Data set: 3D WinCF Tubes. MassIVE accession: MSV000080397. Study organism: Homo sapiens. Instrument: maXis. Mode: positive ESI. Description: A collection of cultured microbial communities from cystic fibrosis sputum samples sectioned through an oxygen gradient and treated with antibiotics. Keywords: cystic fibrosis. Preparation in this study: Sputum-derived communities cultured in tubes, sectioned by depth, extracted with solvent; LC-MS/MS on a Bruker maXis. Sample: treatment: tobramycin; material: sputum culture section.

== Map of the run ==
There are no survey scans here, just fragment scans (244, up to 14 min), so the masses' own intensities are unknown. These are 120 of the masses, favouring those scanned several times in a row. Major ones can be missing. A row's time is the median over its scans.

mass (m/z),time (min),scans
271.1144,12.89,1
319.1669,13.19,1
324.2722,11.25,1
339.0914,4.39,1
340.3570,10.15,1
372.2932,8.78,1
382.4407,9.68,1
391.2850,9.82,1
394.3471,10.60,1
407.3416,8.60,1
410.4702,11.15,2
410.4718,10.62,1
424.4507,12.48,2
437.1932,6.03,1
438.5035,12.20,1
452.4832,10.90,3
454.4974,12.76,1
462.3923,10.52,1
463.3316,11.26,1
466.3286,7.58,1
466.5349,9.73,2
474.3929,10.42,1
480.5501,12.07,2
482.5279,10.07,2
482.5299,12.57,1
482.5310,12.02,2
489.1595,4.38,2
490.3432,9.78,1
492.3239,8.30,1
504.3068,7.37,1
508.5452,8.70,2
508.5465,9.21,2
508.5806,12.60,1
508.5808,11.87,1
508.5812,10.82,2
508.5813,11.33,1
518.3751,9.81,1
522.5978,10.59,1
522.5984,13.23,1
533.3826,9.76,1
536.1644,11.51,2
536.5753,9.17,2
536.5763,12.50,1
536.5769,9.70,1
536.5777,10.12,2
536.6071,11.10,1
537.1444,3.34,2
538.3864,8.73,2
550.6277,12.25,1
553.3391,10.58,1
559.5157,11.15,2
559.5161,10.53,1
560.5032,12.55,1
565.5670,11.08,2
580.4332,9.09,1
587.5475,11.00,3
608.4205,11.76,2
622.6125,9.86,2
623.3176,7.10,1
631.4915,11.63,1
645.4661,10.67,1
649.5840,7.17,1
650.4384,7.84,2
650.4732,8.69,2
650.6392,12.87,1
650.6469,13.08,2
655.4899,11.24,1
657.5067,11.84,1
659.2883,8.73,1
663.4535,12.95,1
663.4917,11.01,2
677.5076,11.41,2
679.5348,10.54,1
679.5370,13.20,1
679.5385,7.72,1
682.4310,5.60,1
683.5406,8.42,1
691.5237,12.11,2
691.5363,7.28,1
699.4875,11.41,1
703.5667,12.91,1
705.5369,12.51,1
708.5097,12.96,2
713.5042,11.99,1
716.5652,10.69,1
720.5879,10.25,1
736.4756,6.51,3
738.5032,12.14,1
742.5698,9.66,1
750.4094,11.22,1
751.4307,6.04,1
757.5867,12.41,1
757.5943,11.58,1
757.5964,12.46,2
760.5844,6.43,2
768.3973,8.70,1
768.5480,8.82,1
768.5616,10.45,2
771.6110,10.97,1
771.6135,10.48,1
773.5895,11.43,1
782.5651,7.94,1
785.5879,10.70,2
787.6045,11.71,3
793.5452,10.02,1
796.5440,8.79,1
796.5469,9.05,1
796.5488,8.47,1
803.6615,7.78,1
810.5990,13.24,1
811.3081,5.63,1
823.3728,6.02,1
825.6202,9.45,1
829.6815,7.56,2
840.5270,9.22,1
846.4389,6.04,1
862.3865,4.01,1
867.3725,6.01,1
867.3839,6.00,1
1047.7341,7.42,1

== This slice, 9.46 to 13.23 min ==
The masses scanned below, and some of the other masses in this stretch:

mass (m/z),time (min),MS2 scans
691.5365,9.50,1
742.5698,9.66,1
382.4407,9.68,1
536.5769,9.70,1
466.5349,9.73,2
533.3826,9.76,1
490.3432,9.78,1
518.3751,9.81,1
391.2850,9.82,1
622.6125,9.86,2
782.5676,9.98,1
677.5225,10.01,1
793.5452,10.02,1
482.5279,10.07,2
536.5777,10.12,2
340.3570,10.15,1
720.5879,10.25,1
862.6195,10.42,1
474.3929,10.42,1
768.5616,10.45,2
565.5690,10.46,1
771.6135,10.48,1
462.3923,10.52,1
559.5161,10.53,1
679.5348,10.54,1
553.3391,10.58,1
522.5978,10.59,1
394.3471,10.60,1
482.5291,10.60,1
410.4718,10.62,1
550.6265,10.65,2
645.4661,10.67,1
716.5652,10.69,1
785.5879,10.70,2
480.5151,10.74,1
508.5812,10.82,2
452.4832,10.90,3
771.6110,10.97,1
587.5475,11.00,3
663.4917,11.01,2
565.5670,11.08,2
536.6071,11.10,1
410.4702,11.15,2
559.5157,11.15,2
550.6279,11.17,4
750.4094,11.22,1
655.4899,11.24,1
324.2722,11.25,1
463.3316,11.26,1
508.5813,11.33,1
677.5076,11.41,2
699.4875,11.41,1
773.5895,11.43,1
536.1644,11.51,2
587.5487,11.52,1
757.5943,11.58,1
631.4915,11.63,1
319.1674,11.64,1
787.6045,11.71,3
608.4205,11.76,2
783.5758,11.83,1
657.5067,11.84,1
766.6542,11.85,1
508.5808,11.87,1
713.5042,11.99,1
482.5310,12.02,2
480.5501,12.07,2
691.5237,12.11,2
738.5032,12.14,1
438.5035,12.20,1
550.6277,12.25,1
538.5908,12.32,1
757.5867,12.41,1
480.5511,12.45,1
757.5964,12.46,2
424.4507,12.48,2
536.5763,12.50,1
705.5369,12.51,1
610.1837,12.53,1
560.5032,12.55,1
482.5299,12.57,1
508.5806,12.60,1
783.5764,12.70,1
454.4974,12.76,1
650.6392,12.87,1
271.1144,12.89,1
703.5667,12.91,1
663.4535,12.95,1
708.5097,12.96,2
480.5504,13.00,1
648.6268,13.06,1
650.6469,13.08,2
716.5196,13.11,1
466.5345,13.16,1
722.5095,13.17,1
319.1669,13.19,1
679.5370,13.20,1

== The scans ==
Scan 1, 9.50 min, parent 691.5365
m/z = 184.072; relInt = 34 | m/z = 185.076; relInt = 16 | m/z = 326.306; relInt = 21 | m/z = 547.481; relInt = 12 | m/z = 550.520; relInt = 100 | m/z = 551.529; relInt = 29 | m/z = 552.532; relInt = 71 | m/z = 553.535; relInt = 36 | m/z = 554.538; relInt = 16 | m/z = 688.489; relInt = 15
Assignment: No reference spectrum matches. Formula candidates: C37H76N2O7P+ 0.28. Losses from the precursor: C2H8NO4P to 550.520.

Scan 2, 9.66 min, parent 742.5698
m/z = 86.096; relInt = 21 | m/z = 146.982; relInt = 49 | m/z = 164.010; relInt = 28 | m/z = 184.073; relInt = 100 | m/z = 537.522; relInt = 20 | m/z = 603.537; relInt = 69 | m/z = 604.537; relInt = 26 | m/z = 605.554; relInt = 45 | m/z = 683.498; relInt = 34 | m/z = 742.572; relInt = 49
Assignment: A weak lead: PC O-34:3, C42H80NO7P, [M+H]+. A better scan would help confirm this. Confidence 0.69.
Peaks:
742.572 C42H81NO7P+ precursor
683.498 C39H72O7P+
603.537 C39H71O4+
537.522 C35H69O3+
164.010 C4H7NO4P+
146.982 C4H4O4P+
86.096 C5H12N+

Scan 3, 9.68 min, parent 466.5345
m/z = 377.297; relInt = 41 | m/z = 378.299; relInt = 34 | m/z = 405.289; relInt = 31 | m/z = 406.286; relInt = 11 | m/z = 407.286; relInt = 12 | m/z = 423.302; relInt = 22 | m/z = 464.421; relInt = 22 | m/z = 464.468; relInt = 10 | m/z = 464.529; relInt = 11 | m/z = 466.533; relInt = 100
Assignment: Best ion formula, uncertain: C32H68N+. A better scan would help confirm this. Some main peaks are unassigned, so the spectrum may be mixed.

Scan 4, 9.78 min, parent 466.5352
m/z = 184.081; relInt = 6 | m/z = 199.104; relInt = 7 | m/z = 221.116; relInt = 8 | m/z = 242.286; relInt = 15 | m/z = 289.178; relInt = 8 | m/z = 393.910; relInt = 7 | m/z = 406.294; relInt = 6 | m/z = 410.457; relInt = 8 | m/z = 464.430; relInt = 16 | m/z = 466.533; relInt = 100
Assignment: Best ion formula, uncertain: C32H68N+.

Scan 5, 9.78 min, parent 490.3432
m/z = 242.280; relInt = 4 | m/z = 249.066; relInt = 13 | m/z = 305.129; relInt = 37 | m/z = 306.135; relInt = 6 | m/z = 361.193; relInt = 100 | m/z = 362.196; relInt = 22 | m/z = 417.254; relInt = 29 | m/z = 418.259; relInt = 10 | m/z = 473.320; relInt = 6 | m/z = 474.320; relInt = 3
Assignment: Best ion formula, uncertain: C31H44N3O2+. A better scan would help confirm this. Confidence 0.87.
Peaks:
417.254 C27H33N2O2+
361.193 C23H25N2O2+
305.129 C19H17N2O2+
249.066 C15H9N2O2+

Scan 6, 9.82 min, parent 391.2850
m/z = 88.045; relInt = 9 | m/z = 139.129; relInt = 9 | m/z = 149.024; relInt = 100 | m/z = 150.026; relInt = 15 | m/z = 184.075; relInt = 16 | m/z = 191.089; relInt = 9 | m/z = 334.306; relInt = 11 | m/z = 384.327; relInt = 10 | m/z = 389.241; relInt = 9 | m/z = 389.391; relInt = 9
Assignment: Best ion formula, uncertain: C24H39O4+. Confidence 0.66.
Peaks:
149.024 C8H5O3+

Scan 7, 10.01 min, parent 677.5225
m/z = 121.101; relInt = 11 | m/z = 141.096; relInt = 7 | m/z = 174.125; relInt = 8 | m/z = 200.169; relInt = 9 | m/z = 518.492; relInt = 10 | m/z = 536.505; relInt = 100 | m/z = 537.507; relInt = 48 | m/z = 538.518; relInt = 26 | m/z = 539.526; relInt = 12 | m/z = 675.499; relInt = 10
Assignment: A weak lead: PE-Cer 34:1;O3, C36H73N2O7P, [M+H]+. Confidence 0.57.
Peaks:
538.518 C34H68NO3+
536.505 C34H66NO3+
518.492 C34H64NO2+
121.101 C9H13+

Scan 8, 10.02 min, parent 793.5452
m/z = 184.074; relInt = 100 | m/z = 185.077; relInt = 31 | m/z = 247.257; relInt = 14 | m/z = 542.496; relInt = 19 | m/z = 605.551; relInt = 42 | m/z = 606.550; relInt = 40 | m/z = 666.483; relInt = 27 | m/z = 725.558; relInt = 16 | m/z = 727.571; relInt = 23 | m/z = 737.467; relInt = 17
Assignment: Best ion formula, uncertain: C44H78N2O8P+. A better scan would help confirm this. Confidence 0.68.
Peaks:
666.483 C38H69NO6P+

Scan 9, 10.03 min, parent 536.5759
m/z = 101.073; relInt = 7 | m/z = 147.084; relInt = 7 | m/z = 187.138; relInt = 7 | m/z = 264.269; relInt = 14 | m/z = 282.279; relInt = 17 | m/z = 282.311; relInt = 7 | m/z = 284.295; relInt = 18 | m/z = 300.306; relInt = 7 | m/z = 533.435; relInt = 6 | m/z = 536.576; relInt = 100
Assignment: Best ion formula, uncertain: C36H74NO+. A better scan would help confirm this.

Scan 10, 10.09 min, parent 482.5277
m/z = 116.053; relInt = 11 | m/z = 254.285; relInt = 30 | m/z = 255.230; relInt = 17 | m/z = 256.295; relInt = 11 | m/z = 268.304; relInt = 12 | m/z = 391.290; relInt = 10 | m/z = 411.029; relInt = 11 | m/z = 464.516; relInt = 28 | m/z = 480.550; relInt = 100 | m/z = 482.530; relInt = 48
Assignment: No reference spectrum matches. Formula: undetermined. Losses from the precursor: H2O to 464.516.

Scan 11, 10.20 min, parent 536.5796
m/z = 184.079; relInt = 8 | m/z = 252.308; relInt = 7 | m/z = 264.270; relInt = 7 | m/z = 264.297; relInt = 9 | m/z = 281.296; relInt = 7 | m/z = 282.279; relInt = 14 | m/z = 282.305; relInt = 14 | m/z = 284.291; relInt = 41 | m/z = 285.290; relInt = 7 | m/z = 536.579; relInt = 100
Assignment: Best ion formula, uncertain: C36H74NO+. A better scan would help confirm this.

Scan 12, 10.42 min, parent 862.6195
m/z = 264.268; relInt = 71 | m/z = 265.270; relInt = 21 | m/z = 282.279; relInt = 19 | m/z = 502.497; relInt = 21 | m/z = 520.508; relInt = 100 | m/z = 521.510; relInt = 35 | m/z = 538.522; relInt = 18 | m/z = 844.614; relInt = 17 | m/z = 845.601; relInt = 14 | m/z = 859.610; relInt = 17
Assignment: Probably Hex2Cer 34:1;O2, C46H87NO13, as [M+H]+. Confidence 0.77.
Peaks:
845.601 C46H85O13+
844.614 C46H86NO12+
520.508 C34H66NO2+
502.497 C34H64NO+
282.279 C18H36NO+
264.268 C18H34N+

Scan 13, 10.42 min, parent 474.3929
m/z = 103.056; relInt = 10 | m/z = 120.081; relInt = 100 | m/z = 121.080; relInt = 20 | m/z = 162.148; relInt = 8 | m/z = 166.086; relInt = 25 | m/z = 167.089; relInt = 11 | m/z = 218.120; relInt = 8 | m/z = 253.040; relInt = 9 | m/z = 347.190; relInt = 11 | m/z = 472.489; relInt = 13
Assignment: Likely formula C30H51NO3 ([M+H]+, ion C30H52NO3+). Confidence 0.90.
Peaks:
166.086 C9H12NO2+
162.148 C8H20NO2+
120.081 C8H10N+
Structure candidates for C30H51NO3 [M+H]+, most likely first:
Phe-C21:0, CCCCCCCCCCCCCCCCCCCCC(=O)NC(Cc1ccccc1)C(=O)O (in silico) (8%)
propan-2-yl (2S)-2-(octadecanoylamino)-3-phenylpropanoate, CCCCCCCCCCCCCCCCCC(=O)NC(Cc1ccccc1)C(=O)OC(C)C (5%)
something else (87%)

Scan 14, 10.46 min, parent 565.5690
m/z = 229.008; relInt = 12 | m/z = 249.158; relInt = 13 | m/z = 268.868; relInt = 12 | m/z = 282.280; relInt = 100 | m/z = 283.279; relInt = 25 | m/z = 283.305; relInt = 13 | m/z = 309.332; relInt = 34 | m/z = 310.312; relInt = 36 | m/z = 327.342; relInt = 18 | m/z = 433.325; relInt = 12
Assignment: Composition C36H73N2O2+; not identified further. A better scan would help confirm this.

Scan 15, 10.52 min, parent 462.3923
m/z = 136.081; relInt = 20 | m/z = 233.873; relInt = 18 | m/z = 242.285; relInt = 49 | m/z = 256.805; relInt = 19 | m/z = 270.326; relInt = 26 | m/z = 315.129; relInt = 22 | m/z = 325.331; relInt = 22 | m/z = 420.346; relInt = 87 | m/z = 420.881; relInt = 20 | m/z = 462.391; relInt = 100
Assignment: Composition C27H53NNaO3+; not identified further. This ion alone may not settle the call.

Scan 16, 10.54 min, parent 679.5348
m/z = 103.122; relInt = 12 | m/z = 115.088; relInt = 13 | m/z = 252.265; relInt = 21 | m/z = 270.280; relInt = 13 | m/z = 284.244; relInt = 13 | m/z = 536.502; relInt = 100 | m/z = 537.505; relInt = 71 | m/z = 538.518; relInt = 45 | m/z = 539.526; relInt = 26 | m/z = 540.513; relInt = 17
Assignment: Best ion formula, uncertain: C36H76N2O7P+. This spectrum alone may not be enough to confirm it. Confidence 0.53.
Peaks:
538.518 C34H68NO3+
536.502 C34H66NO3+
270.280 C17H36NO+
115.088 C5H11N2O+
103.122 C5H15N2+

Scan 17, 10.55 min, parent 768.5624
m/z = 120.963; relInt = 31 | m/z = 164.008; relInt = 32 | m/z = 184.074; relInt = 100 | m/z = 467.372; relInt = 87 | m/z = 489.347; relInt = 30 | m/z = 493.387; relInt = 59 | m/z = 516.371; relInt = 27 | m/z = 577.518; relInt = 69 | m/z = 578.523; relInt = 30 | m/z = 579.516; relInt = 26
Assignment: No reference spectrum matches. Formula: undetermined.

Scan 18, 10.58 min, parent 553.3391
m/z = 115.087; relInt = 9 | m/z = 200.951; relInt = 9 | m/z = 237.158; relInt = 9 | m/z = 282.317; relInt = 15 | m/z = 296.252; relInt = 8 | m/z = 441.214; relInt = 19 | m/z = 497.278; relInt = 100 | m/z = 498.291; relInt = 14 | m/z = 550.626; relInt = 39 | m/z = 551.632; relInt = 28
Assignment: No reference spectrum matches. Formula: undetermined. Losses from the precursor: C4H8 to 497.278. Small ions: 115.087 C5H11N2O+.

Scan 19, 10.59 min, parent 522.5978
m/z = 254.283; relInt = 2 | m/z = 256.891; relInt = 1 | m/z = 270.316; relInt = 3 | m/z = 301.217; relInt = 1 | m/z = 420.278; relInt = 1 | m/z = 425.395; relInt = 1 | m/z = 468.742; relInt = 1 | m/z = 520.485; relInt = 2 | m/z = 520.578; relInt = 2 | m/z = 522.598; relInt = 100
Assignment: Best ion formula, uncertain: C36H76N+.

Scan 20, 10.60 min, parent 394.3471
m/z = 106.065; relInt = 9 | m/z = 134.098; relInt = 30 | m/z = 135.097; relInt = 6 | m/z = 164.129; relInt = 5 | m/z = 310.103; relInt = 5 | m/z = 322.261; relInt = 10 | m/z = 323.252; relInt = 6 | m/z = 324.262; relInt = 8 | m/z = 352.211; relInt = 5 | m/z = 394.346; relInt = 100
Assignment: Composition C28H44N+; not identified further. A better scan would help confirm this.

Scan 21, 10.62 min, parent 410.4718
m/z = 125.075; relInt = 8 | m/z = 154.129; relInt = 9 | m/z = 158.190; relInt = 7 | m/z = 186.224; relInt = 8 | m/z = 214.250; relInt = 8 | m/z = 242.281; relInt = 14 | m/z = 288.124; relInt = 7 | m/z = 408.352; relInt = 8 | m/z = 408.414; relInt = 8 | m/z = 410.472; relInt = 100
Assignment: Best ion formula, uncertain: C28H60N+.

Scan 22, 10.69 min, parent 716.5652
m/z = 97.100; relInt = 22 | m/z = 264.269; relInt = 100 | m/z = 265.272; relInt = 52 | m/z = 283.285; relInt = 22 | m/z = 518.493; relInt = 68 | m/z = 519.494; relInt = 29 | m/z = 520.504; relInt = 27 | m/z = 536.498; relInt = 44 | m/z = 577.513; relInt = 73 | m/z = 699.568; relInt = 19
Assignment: A weak lead: HexCer 34:1;O3, C40H77NO9, [M+H]+. Confidence 0.60.
Peaks:
577.513 C37H69O4+
536.498 C34H66NO3+
520.504 C34H66NO2+
518.493 C34H64NO2+
264.269 C18H34N+
97.100 C7H13+

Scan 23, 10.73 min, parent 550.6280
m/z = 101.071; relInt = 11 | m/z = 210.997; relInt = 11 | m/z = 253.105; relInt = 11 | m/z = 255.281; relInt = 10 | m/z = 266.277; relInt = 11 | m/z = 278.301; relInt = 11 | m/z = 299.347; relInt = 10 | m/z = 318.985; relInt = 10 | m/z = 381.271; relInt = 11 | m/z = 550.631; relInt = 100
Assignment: Best ion formula, uncertain: C38H80N+.

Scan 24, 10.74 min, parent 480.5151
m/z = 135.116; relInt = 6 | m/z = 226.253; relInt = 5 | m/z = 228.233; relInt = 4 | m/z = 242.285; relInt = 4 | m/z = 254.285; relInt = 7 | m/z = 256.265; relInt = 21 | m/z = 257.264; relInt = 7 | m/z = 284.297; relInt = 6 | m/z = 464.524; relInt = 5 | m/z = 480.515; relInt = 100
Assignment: Best ion formula, uncertain: C32H66NO+. A better scan would help confirm this.

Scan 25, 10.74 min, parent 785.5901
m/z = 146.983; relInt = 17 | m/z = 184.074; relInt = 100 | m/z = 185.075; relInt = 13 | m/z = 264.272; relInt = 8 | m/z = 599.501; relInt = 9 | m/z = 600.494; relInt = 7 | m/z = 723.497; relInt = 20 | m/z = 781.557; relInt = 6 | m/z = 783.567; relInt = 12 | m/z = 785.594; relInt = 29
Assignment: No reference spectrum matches. Formula: undetermined.

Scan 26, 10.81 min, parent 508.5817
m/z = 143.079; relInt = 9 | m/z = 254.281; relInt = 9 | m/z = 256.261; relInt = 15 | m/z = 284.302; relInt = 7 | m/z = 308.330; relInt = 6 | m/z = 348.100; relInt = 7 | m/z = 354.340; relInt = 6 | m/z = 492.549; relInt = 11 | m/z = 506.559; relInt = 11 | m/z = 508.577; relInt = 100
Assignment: Best ion formula, uncertain: C35H74N+. A better scan would help confirm this.

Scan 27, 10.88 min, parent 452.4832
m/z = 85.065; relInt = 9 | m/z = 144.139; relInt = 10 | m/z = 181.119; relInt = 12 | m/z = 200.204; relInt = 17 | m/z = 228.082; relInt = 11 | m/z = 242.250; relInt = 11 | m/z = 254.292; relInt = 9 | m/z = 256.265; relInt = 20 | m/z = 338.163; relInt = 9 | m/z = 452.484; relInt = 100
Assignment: Best ion formula, uncertain: C30H62NO+. A better scan would help confirm this.

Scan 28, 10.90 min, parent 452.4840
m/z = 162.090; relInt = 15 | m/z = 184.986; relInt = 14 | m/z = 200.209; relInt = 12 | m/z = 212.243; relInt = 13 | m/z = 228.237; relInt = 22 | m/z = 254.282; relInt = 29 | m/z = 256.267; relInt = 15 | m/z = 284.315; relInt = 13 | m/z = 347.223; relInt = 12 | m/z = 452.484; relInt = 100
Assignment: Best ion formula, uncertain: C30H62NO+. A better scan would help confirm this.

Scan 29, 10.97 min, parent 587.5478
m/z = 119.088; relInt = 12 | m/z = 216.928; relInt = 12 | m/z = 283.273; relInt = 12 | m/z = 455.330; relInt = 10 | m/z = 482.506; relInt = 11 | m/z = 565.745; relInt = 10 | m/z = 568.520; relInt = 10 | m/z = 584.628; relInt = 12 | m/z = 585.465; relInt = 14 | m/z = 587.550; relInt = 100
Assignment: Composition C36H72N2NaO2+; not identified further. This ion alone may not settle the call.

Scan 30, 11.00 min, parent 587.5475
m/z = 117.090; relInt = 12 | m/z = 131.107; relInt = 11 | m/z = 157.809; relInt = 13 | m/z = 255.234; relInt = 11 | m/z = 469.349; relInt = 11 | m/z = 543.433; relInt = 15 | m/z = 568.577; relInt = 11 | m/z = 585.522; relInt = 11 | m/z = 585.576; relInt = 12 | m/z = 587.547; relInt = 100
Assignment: Composition C36H72N2NaO2+; not identified further. This ion alone may not settle the call.

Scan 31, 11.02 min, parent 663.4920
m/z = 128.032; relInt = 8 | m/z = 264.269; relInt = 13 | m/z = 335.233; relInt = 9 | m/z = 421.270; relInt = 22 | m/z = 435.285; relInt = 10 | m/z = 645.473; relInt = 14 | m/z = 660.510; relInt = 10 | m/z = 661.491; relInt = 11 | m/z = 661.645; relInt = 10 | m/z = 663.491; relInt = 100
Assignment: Best ion formula, uncertain: C36H68N2NaO7+.

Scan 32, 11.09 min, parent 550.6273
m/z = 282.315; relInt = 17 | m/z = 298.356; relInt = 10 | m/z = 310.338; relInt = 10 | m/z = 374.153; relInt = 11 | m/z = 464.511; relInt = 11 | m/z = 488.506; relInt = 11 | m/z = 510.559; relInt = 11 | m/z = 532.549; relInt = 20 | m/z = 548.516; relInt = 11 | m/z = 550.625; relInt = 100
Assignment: Best ion formula, uncertain: C38H80N+.

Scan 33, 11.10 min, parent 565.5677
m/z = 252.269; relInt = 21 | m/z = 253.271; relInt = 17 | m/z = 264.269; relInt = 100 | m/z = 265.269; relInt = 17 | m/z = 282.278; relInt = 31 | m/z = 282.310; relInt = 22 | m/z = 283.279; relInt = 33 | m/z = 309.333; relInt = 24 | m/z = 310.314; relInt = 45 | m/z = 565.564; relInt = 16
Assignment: Best ion formula, uncertain: C36H73N2O2+. A better scan would help confirm this. Some main peaks are unassigned, so the spectrum may be mixed.

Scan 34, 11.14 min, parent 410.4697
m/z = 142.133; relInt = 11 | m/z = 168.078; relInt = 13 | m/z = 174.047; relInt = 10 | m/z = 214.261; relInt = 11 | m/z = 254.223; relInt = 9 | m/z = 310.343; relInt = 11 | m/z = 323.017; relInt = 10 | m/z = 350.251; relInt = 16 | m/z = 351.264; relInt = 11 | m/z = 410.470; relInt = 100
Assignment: Best ion formula, uncertain: C28H60N+. A better scan would help confirm this.

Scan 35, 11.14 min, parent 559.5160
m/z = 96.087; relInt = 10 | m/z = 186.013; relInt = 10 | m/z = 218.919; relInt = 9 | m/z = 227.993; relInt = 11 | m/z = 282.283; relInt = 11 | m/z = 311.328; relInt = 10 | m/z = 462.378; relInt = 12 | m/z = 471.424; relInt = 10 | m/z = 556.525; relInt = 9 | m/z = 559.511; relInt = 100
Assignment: Best ion formula, uncertain: C34H68N2NaO2+. This ion alone may not settle the call.

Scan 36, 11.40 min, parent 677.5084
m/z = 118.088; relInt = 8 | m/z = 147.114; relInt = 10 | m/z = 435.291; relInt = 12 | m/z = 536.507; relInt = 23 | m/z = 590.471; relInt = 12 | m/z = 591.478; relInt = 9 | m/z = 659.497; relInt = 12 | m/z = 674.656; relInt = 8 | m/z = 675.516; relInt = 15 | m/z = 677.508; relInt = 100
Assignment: Best ion formula, uncertain: C37H70N2NaO7+. This ion alone may not settle the call. Confidence 0.59.
Peaks:
677.508 C37H70N2NaO7+ precursor
659.497 C37H68N2NaO6+

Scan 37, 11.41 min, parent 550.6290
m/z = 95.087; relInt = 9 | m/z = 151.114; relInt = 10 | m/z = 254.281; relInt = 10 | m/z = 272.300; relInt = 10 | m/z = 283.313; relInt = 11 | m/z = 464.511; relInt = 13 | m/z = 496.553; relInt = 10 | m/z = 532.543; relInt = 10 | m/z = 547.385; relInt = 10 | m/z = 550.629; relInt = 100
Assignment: Best ion formula, uncertain: C38H80N+.

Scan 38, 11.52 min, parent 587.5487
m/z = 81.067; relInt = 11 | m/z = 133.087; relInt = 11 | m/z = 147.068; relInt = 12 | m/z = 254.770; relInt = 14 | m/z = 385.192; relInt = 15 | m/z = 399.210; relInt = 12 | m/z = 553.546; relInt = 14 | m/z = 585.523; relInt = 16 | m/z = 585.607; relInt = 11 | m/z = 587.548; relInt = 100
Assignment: Composition C36H72N2NaO2+; not identified further. This ion alone may not settle the call.

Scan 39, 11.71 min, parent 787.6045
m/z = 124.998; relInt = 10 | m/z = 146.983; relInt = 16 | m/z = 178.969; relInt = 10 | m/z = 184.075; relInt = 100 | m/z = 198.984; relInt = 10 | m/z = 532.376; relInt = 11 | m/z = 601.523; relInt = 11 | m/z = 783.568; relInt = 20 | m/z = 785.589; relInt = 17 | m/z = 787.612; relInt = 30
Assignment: Best ion formula, uncertain: C44H85NO8P+. The selected precursor is its M+1 isotope peak. Confidence 0.84.

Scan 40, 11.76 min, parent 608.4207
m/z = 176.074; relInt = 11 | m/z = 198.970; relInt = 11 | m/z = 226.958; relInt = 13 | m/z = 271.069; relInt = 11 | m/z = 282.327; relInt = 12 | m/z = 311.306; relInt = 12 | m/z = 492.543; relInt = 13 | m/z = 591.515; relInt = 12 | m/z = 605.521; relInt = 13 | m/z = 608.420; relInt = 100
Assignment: Best ion formula, uncertain: C38H55N3NaO2+. This ion alone may not settle the call.

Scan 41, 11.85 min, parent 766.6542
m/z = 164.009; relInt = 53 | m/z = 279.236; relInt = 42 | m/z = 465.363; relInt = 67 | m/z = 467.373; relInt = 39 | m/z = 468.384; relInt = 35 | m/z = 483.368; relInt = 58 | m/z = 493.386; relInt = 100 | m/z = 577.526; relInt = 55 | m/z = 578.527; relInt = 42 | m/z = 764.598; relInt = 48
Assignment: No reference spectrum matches. Formula: undetermined.

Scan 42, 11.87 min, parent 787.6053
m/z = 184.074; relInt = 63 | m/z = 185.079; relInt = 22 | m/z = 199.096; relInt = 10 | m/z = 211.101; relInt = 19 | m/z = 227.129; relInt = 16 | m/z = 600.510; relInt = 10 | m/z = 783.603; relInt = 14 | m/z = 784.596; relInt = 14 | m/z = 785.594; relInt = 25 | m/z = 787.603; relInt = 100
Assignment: Best ion formula, uncertain: C44H85NO8P+. The selected precursor is its M+1 isotope peak. Confidence 0.81.

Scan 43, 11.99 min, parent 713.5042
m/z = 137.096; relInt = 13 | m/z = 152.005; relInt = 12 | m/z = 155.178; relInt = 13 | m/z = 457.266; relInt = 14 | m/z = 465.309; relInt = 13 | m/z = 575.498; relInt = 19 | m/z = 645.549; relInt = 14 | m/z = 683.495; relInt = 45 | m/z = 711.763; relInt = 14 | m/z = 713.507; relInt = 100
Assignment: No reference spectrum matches. Formula: undetermined. Losses from the precursor: CH2O to 683.495. Small ions: 155.178 C11H23+.

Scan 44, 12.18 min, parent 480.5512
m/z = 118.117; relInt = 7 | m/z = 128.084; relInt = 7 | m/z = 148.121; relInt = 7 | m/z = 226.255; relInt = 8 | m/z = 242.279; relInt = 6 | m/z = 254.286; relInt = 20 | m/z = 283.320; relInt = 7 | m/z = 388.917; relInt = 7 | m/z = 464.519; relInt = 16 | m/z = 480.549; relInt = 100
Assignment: Best ion formula, uncertain: C33H70N+. A better scan would help confirm this.

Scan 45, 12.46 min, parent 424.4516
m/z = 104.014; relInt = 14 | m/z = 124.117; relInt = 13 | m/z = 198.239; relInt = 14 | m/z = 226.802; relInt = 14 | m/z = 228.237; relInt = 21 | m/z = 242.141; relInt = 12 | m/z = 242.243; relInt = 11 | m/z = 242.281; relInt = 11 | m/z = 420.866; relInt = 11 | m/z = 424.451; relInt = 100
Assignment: Best ion formula, uncertain: C28H58NO+. Some main peaks are unassigned, so the spectrum may be mixed.

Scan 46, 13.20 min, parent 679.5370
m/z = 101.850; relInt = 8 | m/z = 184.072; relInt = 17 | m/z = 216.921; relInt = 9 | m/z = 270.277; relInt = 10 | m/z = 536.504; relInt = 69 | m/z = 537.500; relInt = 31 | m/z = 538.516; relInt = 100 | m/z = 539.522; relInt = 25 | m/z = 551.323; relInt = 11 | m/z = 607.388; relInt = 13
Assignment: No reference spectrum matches. Formula: undetermined. Losses from the precursor: C2H8NO4P to 538.516.

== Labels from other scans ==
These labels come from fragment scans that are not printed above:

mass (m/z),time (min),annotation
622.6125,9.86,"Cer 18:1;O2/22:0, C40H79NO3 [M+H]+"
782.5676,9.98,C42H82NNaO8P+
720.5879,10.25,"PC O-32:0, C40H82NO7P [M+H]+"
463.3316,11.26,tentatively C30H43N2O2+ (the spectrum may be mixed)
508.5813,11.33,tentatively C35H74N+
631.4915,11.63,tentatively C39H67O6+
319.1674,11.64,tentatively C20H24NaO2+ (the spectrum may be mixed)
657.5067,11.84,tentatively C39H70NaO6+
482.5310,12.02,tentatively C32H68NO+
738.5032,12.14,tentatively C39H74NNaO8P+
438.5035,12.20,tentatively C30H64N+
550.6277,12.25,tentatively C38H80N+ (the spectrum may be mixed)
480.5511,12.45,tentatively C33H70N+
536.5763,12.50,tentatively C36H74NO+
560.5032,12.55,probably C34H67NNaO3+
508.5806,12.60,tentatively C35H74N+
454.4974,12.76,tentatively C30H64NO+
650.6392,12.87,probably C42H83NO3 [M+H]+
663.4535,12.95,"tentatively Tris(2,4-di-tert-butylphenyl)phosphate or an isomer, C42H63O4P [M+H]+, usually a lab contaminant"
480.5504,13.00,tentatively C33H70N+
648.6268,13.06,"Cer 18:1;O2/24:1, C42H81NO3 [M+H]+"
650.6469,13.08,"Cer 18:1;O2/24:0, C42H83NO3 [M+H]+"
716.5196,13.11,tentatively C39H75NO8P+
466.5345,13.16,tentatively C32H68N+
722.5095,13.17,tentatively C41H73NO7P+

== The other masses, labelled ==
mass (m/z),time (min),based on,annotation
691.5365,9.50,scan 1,unlabelled
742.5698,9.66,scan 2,"tentatively PC O-34:3, C42H80NO7P [M+H]+"
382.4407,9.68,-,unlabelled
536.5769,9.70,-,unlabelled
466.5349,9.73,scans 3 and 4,tentatively C32H68N+ (the spectrum may be mixed)
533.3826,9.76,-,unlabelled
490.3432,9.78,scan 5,tentatively C31H44N3O2+
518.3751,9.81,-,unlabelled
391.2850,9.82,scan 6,tentatively C24H39O4+
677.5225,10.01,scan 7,"tentatively PE-Cer 34:1;O3, C36H73N2O7P [M+H]+"
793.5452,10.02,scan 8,tentatively C44H78N2O8P+
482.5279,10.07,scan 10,unlabelled
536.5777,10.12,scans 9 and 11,tentatively C36H74NO+
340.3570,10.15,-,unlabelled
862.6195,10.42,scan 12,"likely Hex2Cer 34:1;O2, C46H87NO13 [M+H]+"
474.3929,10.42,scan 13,probably C30H51NO3 [M+H]+
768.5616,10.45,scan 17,unlabelled
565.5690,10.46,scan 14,probably C36H73N2O2+
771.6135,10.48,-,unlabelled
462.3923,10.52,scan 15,probably C27H53NNaO3+
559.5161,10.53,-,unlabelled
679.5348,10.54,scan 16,tentatively C36H76N2O7P+
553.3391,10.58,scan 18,unlabelled
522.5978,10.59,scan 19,tentatively C36H76N+
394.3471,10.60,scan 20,probably C28H44N+
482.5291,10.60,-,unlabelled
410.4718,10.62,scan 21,tentatively C28H60N+
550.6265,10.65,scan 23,tentatively C38H80N+
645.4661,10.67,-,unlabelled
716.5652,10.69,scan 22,"tentatively HexCer 34:1;O3, C40H77NO9 [M+H]+"
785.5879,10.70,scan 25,unlabelled
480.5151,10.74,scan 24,tentatively C32H66NO+
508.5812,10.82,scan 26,tentatively C35H74N+
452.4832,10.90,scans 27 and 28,tentatively C30H62NO+
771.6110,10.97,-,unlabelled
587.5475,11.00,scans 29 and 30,probably C36H72N2NaO2+
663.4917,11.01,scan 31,tentatively C36H68N2NaO7+
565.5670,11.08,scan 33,tentatively C36H73N2O2+ (the spectrum may be mixed)
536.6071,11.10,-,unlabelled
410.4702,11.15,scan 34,tentatively C28H60N+
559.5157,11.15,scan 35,tentatively C34H68N2NaO2+
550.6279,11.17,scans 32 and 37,tentatively C38H80N+
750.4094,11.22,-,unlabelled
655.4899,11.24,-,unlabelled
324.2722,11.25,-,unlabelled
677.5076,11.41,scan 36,tentatively C37H70N2NaO7+
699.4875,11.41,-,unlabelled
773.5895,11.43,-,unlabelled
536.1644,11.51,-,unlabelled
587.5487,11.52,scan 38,probably C36H72N2NaO2+
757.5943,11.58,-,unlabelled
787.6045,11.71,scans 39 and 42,perhaps an isotope peak of C44H85NO8P+
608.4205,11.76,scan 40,tentatively C38H55N3NaO2+
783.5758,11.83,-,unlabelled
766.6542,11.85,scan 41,unlabelled
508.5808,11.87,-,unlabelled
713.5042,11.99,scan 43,unlabelled
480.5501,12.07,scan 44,tentatively C33H70N+
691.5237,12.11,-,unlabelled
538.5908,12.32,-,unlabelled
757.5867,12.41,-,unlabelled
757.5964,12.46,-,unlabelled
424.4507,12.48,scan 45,tentatively C28H58NO+ (the spectrum may be mixed)
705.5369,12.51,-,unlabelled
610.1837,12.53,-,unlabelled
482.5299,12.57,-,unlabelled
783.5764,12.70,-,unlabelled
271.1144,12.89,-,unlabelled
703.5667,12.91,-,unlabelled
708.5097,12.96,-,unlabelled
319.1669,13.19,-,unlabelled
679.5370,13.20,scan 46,unlabelled